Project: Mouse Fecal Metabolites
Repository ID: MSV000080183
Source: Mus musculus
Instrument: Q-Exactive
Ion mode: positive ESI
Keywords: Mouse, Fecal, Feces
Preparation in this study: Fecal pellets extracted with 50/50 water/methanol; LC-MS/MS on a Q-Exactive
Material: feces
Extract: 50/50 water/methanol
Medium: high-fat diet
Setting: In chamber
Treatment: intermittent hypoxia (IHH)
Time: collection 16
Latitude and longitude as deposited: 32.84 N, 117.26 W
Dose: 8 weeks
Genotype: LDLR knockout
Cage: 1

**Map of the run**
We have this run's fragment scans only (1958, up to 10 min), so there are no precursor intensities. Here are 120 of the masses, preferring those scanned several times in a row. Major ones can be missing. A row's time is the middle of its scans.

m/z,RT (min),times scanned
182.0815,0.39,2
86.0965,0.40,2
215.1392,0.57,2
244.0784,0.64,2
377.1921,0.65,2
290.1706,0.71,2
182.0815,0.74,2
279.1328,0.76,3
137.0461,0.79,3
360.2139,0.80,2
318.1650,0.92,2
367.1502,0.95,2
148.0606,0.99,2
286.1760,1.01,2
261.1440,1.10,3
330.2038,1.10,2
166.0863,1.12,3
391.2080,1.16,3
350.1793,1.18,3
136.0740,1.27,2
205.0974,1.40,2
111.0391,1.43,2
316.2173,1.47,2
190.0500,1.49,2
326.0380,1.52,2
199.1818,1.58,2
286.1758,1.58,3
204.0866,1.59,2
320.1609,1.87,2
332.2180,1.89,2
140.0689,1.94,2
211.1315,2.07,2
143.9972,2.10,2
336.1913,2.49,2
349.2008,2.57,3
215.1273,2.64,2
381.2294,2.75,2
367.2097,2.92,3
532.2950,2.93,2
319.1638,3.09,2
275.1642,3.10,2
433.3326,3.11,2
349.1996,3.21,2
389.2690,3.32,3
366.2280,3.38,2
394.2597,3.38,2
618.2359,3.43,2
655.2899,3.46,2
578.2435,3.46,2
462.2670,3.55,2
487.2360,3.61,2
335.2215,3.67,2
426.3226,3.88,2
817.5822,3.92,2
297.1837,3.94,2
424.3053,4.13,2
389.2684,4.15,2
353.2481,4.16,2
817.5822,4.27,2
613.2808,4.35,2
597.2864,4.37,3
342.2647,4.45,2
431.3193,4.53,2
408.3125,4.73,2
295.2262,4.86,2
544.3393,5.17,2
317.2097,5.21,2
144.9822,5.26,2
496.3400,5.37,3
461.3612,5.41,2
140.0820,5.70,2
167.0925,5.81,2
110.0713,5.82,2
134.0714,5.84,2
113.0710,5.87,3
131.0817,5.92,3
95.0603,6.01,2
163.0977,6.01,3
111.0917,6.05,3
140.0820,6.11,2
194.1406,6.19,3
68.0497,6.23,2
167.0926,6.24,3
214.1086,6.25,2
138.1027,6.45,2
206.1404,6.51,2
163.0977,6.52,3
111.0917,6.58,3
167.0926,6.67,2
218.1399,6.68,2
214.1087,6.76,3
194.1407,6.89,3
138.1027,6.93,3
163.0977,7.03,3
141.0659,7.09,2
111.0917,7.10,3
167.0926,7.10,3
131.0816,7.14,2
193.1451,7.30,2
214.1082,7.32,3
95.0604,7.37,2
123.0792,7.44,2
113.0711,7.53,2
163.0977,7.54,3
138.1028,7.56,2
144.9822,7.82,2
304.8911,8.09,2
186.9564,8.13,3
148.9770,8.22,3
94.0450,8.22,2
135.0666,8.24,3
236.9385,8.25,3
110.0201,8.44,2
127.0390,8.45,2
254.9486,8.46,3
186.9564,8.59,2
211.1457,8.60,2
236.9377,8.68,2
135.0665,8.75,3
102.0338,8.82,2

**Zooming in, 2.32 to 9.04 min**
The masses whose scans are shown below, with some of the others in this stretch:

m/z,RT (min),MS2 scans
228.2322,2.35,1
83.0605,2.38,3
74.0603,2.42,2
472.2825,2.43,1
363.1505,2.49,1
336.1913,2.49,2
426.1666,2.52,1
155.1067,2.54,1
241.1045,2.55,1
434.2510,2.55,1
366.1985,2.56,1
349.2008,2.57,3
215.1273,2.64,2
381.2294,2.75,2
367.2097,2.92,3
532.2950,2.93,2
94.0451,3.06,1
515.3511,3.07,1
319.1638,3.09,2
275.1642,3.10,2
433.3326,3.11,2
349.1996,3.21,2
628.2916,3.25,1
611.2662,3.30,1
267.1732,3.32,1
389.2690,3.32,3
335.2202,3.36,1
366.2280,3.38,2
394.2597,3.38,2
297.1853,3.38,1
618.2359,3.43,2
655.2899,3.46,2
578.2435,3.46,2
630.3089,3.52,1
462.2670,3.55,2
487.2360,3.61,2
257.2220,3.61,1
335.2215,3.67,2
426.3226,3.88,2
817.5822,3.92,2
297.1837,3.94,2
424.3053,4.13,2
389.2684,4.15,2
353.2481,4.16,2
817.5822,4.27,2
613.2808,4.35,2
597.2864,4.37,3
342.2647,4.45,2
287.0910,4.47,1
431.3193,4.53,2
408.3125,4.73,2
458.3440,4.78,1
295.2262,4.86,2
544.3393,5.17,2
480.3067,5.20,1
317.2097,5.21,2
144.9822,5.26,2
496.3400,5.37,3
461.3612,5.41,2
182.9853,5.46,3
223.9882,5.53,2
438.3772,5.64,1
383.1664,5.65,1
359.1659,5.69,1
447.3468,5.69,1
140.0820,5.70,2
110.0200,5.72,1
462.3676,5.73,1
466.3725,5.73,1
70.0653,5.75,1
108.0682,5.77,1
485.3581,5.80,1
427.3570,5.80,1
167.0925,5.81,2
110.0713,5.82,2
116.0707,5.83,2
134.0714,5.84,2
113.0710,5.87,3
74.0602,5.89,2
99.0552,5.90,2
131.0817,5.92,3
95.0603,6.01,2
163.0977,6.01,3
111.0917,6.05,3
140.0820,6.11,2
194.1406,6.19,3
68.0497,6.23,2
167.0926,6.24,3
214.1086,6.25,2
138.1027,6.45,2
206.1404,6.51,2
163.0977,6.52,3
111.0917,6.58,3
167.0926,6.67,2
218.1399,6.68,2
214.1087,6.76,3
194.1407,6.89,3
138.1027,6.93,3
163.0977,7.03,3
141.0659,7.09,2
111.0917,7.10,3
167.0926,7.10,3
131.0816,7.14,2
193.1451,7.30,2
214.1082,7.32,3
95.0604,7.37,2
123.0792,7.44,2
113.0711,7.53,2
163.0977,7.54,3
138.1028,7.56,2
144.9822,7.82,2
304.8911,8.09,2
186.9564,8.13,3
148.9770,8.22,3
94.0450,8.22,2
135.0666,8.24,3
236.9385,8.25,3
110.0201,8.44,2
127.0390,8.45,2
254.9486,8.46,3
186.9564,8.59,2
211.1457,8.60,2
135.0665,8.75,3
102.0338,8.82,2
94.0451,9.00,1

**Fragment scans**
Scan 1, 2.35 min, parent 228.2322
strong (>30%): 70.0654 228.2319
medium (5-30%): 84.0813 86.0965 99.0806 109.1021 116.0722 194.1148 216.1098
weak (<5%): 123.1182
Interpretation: Ion formula C14H30NO+; adduct and structure open. Estimated probability 0.92.
Annotated peaks:
  228.2319 precursor
  109.1021 C8H13+
  99.0806 C6H11O+
  86.0965 C5H12N+
  84.0813 C5H10N+
  70.0654 C4H8N+

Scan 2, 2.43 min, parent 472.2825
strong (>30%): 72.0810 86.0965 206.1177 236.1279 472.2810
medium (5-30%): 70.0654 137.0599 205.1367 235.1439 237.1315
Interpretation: Ion C26H38N3O5+, likely [M+H]+ of C26H37N3O5; structure open. Estimated probability 0.93. Class: Phenols.
Annotated peaks:
  472.2810 precursor
  236.1279 C13H18NO3+
  235.1439 C13H19N2O2+
  206.1177 C12H16NO2+
  137.0599 C8H9O2+
  86.0965 C5H12N+
  72.0810 C4H10N+
  70.0654 C4H8N+
Structure candidates for C26H37N3O5 [M+H]+, most likely first:
  COc1cc(CCC(=O)NCCCN(CCCCN)C(=O)CCc2ccc(O)cc2)ccc1O (in silico) 12%
  COc1cc(CCC(=O)N(CCCCN)CCCNC(=O)CCc2ccc(O)cc2)ccc1O (in silico) 5%
  something else 83%

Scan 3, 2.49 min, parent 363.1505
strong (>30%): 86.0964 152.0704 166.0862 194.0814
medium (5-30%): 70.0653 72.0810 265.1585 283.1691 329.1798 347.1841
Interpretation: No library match. Candidate ion formulas, none certain: C15H28N2O4PS+ 0.11. Small ions: 86.0964 C5H12N+, 72.0810 C4H10N+, 70.0653 C4H8N+. Commonly read as 86.0964 (leucine or isoleucine immonium), 70.0653 (proline immonium), though other structures fit.

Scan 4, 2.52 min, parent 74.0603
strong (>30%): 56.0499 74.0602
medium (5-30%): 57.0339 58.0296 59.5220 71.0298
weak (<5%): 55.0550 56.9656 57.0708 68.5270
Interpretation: Ion C3H8NO+, likely [M+H]+ of C3H7NO; structure open. Estimated probability 0.98.
Annotated peaks:
  74.0602 precursor
  58.0296 C2H4NO+
  57.0339 C3H5O+
  56.0499 C3H6N+
Structure candidates for C3H7NO [M+H]+, most likely first:
  Aminoacetone, CC(=O)CN 26%
  Propanamide, CCC(N)=O 4%
  3-Aminopropanal, NCCC=O 3%
  something else 67%

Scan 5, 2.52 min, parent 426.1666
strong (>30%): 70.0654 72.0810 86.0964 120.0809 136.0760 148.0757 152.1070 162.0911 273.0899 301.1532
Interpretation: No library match. No confident formula. Small ions: 136.0760 C8H10NO+, 120.0809 C8H10N+, 86.0964 C5H12N+, 72.0810 C4H10N+, 70.0654 C4H8N+. Commonly read as 136.0760 (tyrosine immonium), 120.0809 (phenylalanine immonium), 86.0964 (leucine or isoleucine immonium), though other structures fit.

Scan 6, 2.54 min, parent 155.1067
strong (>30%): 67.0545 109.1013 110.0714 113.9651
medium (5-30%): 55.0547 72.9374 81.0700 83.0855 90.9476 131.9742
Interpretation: Ion C9H15O2+, likely [M+H]+ of C9H14O2; structure open. Estimated probability 0.89.
Annotated peaks:
  109.1013 C8H13+
  83.0855 C6H11+
  81.0700 C6H9+
  67.0545 C5H7+
  55.0547 C4H7+

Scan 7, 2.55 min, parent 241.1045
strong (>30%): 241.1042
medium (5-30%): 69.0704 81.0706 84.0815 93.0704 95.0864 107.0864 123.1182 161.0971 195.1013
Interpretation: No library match. No confident formula. Small ions: 95.0864 C7H11+, 81.0706 C6H9+, 69.0704 C5H9+.

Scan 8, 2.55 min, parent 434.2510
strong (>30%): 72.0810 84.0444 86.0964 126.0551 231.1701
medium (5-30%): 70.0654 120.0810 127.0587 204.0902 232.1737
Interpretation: Ion C19H36N3O8+, likely [M+H]+ of C19H35N3O8; structure open. Estimated probability 0.88.
Annotated peaks:
  231.1701 C11H23N2O3+
  126.0551 C6H8NO2+
  120.0810 C8H10N+
  86.0964 C5H12N+
  84.0444 C4H6NO+
  72.0810 C4H10N+
  70.0654 C4H8N+

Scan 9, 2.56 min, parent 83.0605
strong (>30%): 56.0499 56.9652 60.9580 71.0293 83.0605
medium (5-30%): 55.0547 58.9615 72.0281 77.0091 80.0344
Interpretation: Ion formula C4H7N2+; adduct and structure open. A better scan would help confirm this. Some main peaks are unassigned, so the spectrum may be mixed.

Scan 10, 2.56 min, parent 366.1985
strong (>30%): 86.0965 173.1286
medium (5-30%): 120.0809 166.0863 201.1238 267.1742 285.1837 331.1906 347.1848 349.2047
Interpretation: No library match. No confident formula. Small ions: 120.0809 C8H10N+, 86.0965 C5H12N+. Commonly read as 120.0809 (phenylalanine immonium), 86.0965 (leucine or isoleucine immonium), though other structures fit.

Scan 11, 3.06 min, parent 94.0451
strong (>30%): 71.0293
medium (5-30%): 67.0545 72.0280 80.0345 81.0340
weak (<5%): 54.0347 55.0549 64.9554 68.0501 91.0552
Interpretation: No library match. No confident formula.

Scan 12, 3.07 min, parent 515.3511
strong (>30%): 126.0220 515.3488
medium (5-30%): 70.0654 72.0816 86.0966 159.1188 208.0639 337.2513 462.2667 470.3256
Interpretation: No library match. No confident formula. Small ions: 86.0966 C5H12N+, 72.0816 C4H10N+, 70.0654 C4H8N+. Commonly read as 86.0966 (leucine or isoleucine immonium), 70.0654 (proline immonium), though other structures fit.

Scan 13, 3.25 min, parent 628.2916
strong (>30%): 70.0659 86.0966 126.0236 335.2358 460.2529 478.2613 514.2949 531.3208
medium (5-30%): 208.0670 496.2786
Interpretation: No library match. No confident formula. Small ions: 86.0966 C5H12N+, 70.0659 C4H8N+. Commonly read as 86.0966 (leucine or isoleucine immonium), 70.0659 (proline immonium), though other structures fit.

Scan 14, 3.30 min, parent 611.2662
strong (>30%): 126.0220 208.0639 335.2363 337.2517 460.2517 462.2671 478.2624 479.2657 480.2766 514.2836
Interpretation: Ion formula C26H47N2O10S2+; adduct and structure open. Another ion of the same compound would help confirm this. Estimated probability 0.96.
Annotated peaks:
  514.2836 C26H44NO7S+
  478.2624 C22H40NO10+
  462.2671 C22H40NO9+
  460.2517 C22H38NO9+
  208.0639 C7H14NO4S+
  126.0220 C2H8NO3S+

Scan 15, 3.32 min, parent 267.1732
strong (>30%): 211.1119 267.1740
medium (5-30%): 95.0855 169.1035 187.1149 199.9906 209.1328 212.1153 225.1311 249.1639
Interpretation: Ion formula C19H23O+; adduct and structure open. Estimated probability 0.99.
Annotated peaks:
  267.1740 precursor
  249.1639 C19H21+
  211.1119 C15H15O+
  209.1328 C16H17+
  95.0855 C7H11+

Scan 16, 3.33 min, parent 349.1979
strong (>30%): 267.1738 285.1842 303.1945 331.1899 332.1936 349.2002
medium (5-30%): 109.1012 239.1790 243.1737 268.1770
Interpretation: Ion C20H29O5+, likely [M+H]+ of C20H28O5; structure open. Estimated probability 0.98.
Annotated peaks:
  349.2002 precursor
  331.1899 C20H27O4+
  303.1945 C19H27O3+
  285.1842 C19H25O2+
  267.1738 C19H23O+
  243.1737 C17H23O+
  239.1790 C18H23+
  109.1012 C8H13+

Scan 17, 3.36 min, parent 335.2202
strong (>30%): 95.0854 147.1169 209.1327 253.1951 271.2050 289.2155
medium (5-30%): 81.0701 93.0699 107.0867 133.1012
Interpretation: Ion C20H31O4+, likely [M+H]+ of C20H30O4; structure open. Estimated probability 0.94.
Annotated peaks:
  289.2155 C19H29O2+
  271.2050 C19H27O+
  253.1951 C19H25+
  147.1169 C11H15+
  133.1012 C10H13+
  95.0854 C7H11+
  93.0699 C7H9+
  81.0701 C6H9+
Structure candidates for C20H30O4 [M+H]+, most likely first:
  Agathic acid, C=C1CCC2C(C)(C(=O)O)CCCC2(C)C1CCC(C)=CC(=O)O 17%
  C=CC1(C)CC(O)C2(CCC3C(C)(C(=O)O)CCCC3(C)C2=O)C1 11%
  CC1(C(=O)O)CCCC2(C)C3CCC4CC3(CCC12)CC4C(=O)O 7%
  something else 65%

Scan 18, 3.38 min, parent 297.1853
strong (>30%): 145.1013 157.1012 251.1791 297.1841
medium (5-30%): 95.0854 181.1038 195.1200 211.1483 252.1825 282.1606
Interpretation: Ion formula C20H25O2+; adduct and structure open. Estimated probability 1.00.
Annotated peaks:
  297.1841 precursor
  282.1606 C19H22O2+•
  251.1791 C19H23+
  211.1483 C16H19+
  157.1012 C12H13+
  145.1013 C11H13+
  95.0854 C7H11+
Structure candidates, most likely first:
  CC(C)(O)c1ccc2c(c1)C(O)CC1C(C)(C(=O)O)CCCC21C as [M+H-2H2O]+ 19%
  C=C(C)c1ccc2c(c1)C=CC1C(C)(C(=O)O)CCCC21C as [M+H]+ 5%
  something else 76%

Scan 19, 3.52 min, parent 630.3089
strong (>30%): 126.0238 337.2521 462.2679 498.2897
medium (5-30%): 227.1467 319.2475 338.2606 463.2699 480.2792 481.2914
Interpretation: Ion formula C26H52N3O10S2+; adduct and structure open. Another ion of the same compound would help confirm this. Estimated probability 0.95.
Annotated peaks:
  498.2897 C23H48NO6S2+
  227.1467 C13H23OS+
  126.0238 C5H6N2S+•

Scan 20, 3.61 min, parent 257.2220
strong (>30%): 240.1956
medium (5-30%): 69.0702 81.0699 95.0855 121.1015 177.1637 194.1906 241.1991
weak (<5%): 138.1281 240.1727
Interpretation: Ion C14H29N2O2+, likely [M+H]+ of C14H28N2O2; structure open. Estimated probability 0.78. Class: Fatty Acyls.
Annotated peaks:
  240.1956 C14H26NO2+
  194.1906 C13H24N+
  177.1637 C13H21+
  138.1281 C9H16N+
  121.1015 C9H13+
  95.0855 C7H11+
  81.0699 C6H9+
  69.0702 C5H9+
Structure candidates, most likely first:
  tetradecanediamide, NC(=O)CCCCCCCCCCCCC(N)=O as [M+H]+ 44%
  13-cyanotridecanoic acid, N#CCCCCCCCCCCCCC(=O)O as [M+NH4]+ 7%
  something else 49%

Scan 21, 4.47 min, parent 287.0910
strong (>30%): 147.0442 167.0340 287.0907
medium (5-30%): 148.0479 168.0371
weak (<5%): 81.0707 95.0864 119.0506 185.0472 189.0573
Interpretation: Ion formula C16H15O5+; adduct and structure open. Possibly formed in the source. Estimated probability 0.92.
Annotated peaks:
  287.0907 precursor
  167.0340 C8H7O4+
  147.0442 C9H7O2+

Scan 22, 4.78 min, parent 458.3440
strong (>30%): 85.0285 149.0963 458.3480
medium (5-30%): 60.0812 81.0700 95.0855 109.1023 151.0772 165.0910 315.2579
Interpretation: A weak lead: CAR 18:1;O2, C25H47NO6, [M+H]+. Estimated probability 0.78.
Annotated peaks:
  458.3480 precursor
  165.0910 C10H13O2+
  149.0963 C10H13O+
  95.0855 C7H11+
  85.0285 C4H5O2+
  81.0700 C6H9+
  60.0812 C3H10N+

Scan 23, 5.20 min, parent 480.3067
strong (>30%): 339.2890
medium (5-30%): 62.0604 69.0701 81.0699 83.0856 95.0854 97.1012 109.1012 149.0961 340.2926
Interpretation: Level 3: LPE 18:1 | C23H46NO7P | [M+H]+.
Annotated peaks:
  339.2890 C21H39O3+
  149.0961 C10H13O+
  109.1012 C8H13+
  97.1012 C7H13+
  95.0854 C7H11+
  83.0856 C6H11+
  81.0699 C6H9+
  69.0701 C5H9+
  62.0604 C2H8NO+

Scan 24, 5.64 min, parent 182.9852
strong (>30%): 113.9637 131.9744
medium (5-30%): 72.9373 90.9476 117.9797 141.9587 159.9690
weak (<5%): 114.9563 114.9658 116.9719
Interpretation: Likely inorganic or metal-containing ion. Estimated probability 0.80.

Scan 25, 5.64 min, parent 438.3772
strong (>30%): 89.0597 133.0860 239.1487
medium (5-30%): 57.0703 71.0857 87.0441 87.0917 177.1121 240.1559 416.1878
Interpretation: Ion C23H52NO6+, likely [M+NH4]+ of C23H48O6; structure open. Estimated probability 0.87. Class: Organooxygen compounds.
Annotated peaks:
  239.1487 C10H23O6+
  87.0441 C4H7O2+
  71.0857 C5H11+
  57.0703 C4H9+
Structure candidates for C23H48O6 [M+NH4]+, most likely first:
  2-[2-[2-[2-(2-tridecoxyethoxy)ethoxy]ethoxy]ethoxy]ethanol, CCCCCCCCCCCCCOCCOCCOCCOCCOCCO 13%
  CCCCCCCCCCCC(C)OCCOCCOCCOCCOCCO (in silico) 8%
  CCCCCCCC(CCCCC)OCCOCCOCCOCCOCCO 3%
  something else 76%

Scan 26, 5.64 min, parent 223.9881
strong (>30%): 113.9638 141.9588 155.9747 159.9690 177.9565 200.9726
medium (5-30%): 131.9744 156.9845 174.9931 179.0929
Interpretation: Likely inorganic or metal-containing ion. Estimated probability 0.80.

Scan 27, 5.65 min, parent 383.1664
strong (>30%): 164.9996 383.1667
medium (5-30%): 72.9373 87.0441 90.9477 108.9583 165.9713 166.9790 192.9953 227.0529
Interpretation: Reads as iron adduct ion (FeC14H35N2O4S+). Estimated probability 0.58.

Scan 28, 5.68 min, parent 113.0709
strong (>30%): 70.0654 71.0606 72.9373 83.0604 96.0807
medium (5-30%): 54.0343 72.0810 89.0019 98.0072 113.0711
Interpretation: Ion C5H9N2O+, likely [M+H]+ of C5H8N2O; structure open. Estimated probability 0.77.
Annotated peaks:
  113.0711 precursor
  83.0604 C4H7N2+
  71.0606 C3H7N2+
  70.0654 C4H8N+
  54.0343 C3H4N+

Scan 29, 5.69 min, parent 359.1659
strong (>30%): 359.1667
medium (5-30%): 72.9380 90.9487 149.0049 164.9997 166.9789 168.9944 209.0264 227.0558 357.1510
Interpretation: Reads as iron adduct ion (FeC17H34NOCl+). A better scan would help confirm this. Estimated probability 0.77.

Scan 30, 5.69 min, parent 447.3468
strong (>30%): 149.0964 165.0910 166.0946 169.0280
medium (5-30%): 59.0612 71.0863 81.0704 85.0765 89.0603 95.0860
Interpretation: Best ion formula, uncertain: C28H47O4+. Estimated probability 0.57.
Annotated peaks:
  165.0910 C10H13O2+
  149.0964 C10H13O+
  95.0860 C7H11+
  81.0704 C6H9+
  71.0863 C5H11+
Structure candidates for C28H46O4 [M+H]+, most likely first:
  Cc1c(C)c2c(c(C)c1OCCCC(=O)O)CCC(C)(CCCC(C)CCCC(C)C)O2 7%
  CCC(Oc1c(C)c(C)c2c(c1C)CCC(C)(CCCC(C)CCCC(C)C)O2)C(=O)O 4%
  Cc1c(C)c2c(c(C)c1O)CCC(C)(CCC(C)CCCC(C)CCCC(C)C(=O)O)O2 (in silico) 3%
  something else 86%

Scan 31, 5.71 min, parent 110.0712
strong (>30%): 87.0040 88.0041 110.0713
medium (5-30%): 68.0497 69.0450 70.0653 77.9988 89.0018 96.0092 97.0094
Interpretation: Ion formula C5H8N3+; adduct and structure open. A better scan would help confirm this. Some main peaks are unassigned, so the spectrum may be mixed.

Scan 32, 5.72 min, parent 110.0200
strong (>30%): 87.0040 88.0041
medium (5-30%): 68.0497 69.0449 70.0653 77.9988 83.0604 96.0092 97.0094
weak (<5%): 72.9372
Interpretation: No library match. No confident formula.

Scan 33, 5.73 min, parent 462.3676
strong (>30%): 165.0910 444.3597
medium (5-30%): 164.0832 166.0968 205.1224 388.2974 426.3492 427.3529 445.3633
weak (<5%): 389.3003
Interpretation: Ion C29H49O4+, likely [M+H]+ of C29H48O4; structure open. Estimated probability 0.79. Class: Prenol lipids. The selected precursor is its M+1 isotope peak.

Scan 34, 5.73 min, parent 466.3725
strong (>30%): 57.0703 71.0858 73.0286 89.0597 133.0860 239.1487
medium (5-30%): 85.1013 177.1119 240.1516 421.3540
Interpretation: Ion C24H52NO7+, likely [M+NH4]+ of C24H48O7; structure open. Estimated probability 0.82. Class: Carboxylic acids and derivatives. A better scan would help confirm this.
Annotated peaks:
  421.3540 C23H49O6+
  239.1487 C10H23O6+
  85.1013 C6H13+
  73.0286 C3H5O2+
  71.0858 C5H11+
  57.0703 C4H9+
Structure candidates for C24H48O7 [M+NH4]+, most likely first:
  CCCCCCCCCCCCCC(=O)OCCOCCOCCOCCOCCO 6%
  CCCCCCCCCCCCCOCCOCCOCCOCCOCCOC=O (in silico) 5%
  CCCCCCCCCCCCOCCOCCOCCOCCOCCOC(C)=O 3%
  something else 86%

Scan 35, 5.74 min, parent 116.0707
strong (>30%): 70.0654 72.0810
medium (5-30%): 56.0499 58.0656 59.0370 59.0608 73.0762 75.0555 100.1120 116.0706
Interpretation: Likely Proline, O=C(O)C1CCCN1 (C5H9NO2, [M+H]+). Estimated probability 0.71. Class: Carboxylic acids and derivatives.
Annotated peaks:
  116.0706 precursor
  72.0810 C4H10N+
  70.0654 C4H8N+ pyrrolinium (proline/pyrrolidine immonium)
  58.0656 C3H8N+
  56.0499 C3H6N+
Structure candidates for C5H9NO2 [M+H]+, most likely first:
  Proline, O=C(O)C1CCCN1 71%
  2-(prop-1-enylamino)acetic acid, CC=CNCC(=O)O 5%
  something else 24%

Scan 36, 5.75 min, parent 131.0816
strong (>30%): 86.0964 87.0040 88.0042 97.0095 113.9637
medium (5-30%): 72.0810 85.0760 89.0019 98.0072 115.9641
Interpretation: Ion formula C5H11N2O2+; adduct and structure open. A better scan would help confirm this. Some main peaks are unassigned, so the spectrum may be mixed.

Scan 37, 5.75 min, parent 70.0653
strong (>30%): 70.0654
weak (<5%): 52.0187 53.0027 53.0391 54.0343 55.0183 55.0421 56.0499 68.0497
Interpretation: Ion C4H8N+, likely [M+H]+ of C4H7N; structure open. Estimated probability 0.99.
Annotated peaks:
  70.0654 precursor
  56.0499 C3H6N+
  54.0343 C3H4N+
  53.0391 C4H5+
Structure candidates for C4H7N [M+H]+, most likely first:
  1-Pyrroline, C1=NCCC1 15%
  2-methylcyclopropan-1-imine, CC1CC1=N 4%
  something else 81%

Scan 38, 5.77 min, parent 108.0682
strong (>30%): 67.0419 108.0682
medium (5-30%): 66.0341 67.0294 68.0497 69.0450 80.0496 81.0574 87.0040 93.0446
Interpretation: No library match. No confident formula. Precursor loses HCN to 81.0574. Small ions: 93.0446 C5H5N2+, 80.0496 C5H6N+, 69.0450 C3H5N2+, 68.0497 C4H6N+, 67.0294 C3H3N2+, 66.0341 C4H4N+.

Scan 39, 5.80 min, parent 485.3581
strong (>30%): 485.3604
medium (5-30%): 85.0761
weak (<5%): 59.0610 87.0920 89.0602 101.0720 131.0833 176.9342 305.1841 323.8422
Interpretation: Ion formula C29H50NaO4+; adduct and structure open. Another ion of the same compound would help confirm this.

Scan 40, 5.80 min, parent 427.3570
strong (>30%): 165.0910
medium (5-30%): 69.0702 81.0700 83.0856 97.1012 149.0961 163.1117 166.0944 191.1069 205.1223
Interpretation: Ion C29H47O2+, likely [M+H]+ of C29H46O2; structure open. Estimated probability 0.84. Class: Prenol lipids.
Annotated peaks:
  205.1223 C13H17O2+
  191.1069 C12H15O2+
  165.0910 C10H13O2+
  163.1117 C11H15O+
  149.0961 C10H13O+
  97.1012 C7H13+
  83.0856 C6H11+
  81.0700 C6H9+
  69.0702 C5H9+
Structure candidates for C29H46O2 [M+H]+, most likely first:
  CC(C)=CCCC(C)=CCCC(C)CCCC1(C)CCc2c(C)c(O)c(C)c(C)c2O1 49%
  something else 51%

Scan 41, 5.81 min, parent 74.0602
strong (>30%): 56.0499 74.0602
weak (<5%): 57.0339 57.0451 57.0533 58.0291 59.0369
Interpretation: Ion C3H8NO+, likely [M+H]+ of C3H7NO; structure open. Estimated probability 0.96.
Annotated peaks:
  74.0602 precursor
  58.0291 C2H4NO+
  57.0339 C3H5O+
  56.0499 C3H6N+
Structure candidates for C3H7NO [M+H]+, most likely first:
  Aminoacetone, CC(=O)CN 42%
  Acetone oxime, CC(C)=NO 6%
  N-Methylacetamide, CNC(C)=O 3%
  3-Aminopropanal, NCCC=O 3%
  something else 46%

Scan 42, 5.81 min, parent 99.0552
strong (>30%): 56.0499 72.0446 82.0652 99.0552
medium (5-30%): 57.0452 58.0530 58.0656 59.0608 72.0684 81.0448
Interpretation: Ion C4H7N2O+, likely [M+H]+ of C4H6N2O; structure open. Estimated probability 0.90.
Annotated peaks:
  99.0552 precursor
  81.0448 C4H5N2+
  72.0446 C3H6NO+
  57.0452 C2H5N2+
  56.0499 C3H6N+

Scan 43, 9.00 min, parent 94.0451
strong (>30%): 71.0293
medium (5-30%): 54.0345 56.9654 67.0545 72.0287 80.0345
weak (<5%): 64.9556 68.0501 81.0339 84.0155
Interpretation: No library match. No confident formula.

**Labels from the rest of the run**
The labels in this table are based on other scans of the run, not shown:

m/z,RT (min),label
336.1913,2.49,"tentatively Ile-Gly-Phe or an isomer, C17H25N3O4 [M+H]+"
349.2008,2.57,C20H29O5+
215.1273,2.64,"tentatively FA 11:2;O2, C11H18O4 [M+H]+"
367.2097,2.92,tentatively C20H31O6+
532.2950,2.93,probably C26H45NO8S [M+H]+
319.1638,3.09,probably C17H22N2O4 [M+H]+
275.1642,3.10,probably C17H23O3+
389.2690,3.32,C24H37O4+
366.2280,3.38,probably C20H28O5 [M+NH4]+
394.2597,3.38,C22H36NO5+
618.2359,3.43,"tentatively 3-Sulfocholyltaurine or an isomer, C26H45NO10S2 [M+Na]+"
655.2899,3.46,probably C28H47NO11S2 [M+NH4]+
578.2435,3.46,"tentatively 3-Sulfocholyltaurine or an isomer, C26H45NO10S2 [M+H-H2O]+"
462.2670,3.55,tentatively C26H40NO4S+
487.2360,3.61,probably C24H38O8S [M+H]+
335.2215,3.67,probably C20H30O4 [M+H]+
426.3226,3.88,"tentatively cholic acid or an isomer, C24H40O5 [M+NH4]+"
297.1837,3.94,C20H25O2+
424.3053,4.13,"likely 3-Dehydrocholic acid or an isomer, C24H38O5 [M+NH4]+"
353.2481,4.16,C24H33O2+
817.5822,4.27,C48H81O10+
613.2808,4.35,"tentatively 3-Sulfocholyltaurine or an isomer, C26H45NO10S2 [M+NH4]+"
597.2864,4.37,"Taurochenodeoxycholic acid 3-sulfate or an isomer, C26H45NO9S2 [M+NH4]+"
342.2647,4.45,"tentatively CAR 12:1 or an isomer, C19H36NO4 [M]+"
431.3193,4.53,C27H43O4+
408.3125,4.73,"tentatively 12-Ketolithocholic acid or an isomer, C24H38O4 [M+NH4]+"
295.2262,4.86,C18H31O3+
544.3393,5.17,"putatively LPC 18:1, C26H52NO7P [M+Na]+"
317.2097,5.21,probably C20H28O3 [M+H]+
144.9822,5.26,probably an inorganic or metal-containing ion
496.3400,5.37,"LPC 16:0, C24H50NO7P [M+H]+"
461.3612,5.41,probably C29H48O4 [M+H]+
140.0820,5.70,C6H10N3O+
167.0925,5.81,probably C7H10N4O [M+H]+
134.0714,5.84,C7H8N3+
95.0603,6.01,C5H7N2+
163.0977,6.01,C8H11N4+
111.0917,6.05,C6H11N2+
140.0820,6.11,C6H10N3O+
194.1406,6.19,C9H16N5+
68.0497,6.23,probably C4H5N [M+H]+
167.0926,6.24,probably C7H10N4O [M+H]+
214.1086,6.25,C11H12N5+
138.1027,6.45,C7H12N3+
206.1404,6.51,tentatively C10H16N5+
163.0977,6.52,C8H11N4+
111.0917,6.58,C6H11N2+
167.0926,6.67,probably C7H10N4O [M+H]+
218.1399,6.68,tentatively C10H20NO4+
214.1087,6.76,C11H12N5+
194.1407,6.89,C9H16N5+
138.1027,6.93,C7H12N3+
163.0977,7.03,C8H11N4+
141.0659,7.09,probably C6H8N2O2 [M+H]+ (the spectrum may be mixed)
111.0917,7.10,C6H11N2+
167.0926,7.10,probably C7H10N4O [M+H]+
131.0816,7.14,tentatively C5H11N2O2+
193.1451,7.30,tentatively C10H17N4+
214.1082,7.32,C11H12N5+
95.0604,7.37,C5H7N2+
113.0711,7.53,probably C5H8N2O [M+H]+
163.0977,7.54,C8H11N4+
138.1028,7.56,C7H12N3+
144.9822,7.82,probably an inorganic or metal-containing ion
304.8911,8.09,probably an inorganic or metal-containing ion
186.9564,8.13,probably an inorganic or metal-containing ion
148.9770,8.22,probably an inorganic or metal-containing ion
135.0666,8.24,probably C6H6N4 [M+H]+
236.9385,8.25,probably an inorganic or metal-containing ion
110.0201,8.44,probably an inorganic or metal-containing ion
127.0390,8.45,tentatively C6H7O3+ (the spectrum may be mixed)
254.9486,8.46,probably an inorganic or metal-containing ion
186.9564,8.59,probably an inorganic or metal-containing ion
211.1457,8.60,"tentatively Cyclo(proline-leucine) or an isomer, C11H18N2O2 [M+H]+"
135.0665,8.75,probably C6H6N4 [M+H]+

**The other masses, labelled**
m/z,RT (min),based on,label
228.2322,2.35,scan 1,C14H30NO+
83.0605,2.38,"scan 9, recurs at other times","probably C4H7N2+ (the spectrum may be mixed) (perhaps background, or a peak's tail)"
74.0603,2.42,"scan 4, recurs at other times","probably C3H7NO [M+H]+ (perhaps background, or a peak's tail)"
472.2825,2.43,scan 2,probably C26H37N3O5 [M+H]+
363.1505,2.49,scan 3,no label
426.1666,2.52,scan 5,no label
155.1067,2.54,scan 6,probably C9H14O2 [M+H]+
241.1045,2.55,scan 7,no label
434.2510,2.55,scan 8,probably C19H35N3O8 [M+H]+
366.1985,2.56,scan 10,no label
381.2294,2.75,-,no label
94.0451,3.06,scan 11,no label
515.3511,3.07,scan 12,no label
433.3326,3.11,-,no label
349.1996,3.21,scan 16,probably C20H28O5 [M+H]+
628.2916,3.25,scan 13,no label
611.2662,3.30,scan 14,probably C26H47N2O10S2+
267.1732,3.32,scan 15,C19H23O+
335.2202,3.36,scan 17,probably C20H30O4 [M+H]+
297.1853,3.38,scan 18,C20H25O2+
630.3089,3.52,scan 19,probably C26H52N3O10S2+
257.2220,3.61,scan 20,probably C14H28N2O2 [M+H]+
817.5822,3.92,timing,probably [2M+H]+ of the molecule that gives 426.3226 (tentatively cholic acid or an isomer)
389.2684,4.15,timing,probably [M+H-H2O]+ of the molecule that gives 424.3053 (likely 3-Dehydrocholic acid or an isomer)
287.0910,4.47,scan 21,probably C16H15O5+
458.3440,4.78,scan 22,"tentatively CAR 18:1;O2, C25H47NO6 [M+H]+"
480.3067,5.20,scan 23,"LPE 18:1, C23H46NO7P [M+H]+"
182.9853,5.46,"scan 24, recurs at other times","probably an inorganic or metal-containing ion (perhaps background, or a peak's tail)"
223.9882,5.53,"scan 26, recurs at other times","probably an inorganic or metal-containing ion (perhaps background, or a peak's tail)"
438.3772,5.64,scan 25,probably C23H48O6 [M+NH4]+
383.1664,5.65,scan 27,probably an iron adduct ion
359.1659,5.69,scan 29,probably an iron adduct ion
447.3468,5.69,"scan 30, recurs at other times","tentatively C28H47O4+ (perhaps background, or a peak's tail)"
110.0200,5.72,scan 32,no label
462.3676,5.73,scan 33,perhaps an isotope peak of C29H49O4+
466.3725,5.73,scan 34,probably C24H48O7 [M+NH4]+
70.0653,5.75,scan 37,probably C4H7N [M+H]+
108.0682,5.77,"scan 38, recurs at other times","no label (perhaps background, or a peak's tail)"
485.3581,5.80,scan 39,probably C29H50NaO4+
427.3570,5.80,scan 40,probably C29H46O2 [M+H]+
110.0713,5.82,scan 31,probably C5H8N3+ (the spectrum may be mixed)
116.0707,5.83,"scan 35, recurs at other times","likely Proline, C5H9NO2 [M+H]+ (perhaps background, or a peak's tail)"
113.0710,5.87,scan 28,probably C5H8N2O [M+H]+
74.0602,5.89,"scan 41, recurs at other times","probably C3H7NO [M+H]+ (perhaps background, or a peak's tail)"
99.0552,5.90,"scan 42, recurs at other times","probably C4H6N2O [M+H]+ (perhaps background, or a peak's tail)"
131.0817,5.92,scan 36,probably C5H11N2O2+ (the spectrum may be mixed)
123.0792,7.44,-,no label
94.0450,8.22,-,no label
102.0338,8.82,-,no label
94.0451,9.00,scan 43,no label

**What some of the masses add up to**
- At 3.88 min, 2 masses probably come from one molecule, tentatively cholic acid or an isomer (C24H40O5): 426.3226 [M+NH4]+ and 817.5822 [2M+H]+.
- At 4.13 min, 2 masses probably come from one molecule, likely 3-Dehydrocholic acid or an isomer (C24H38O5): 424.3053 [M+NH4]+ and 389.2684 [M+H-H2O]+.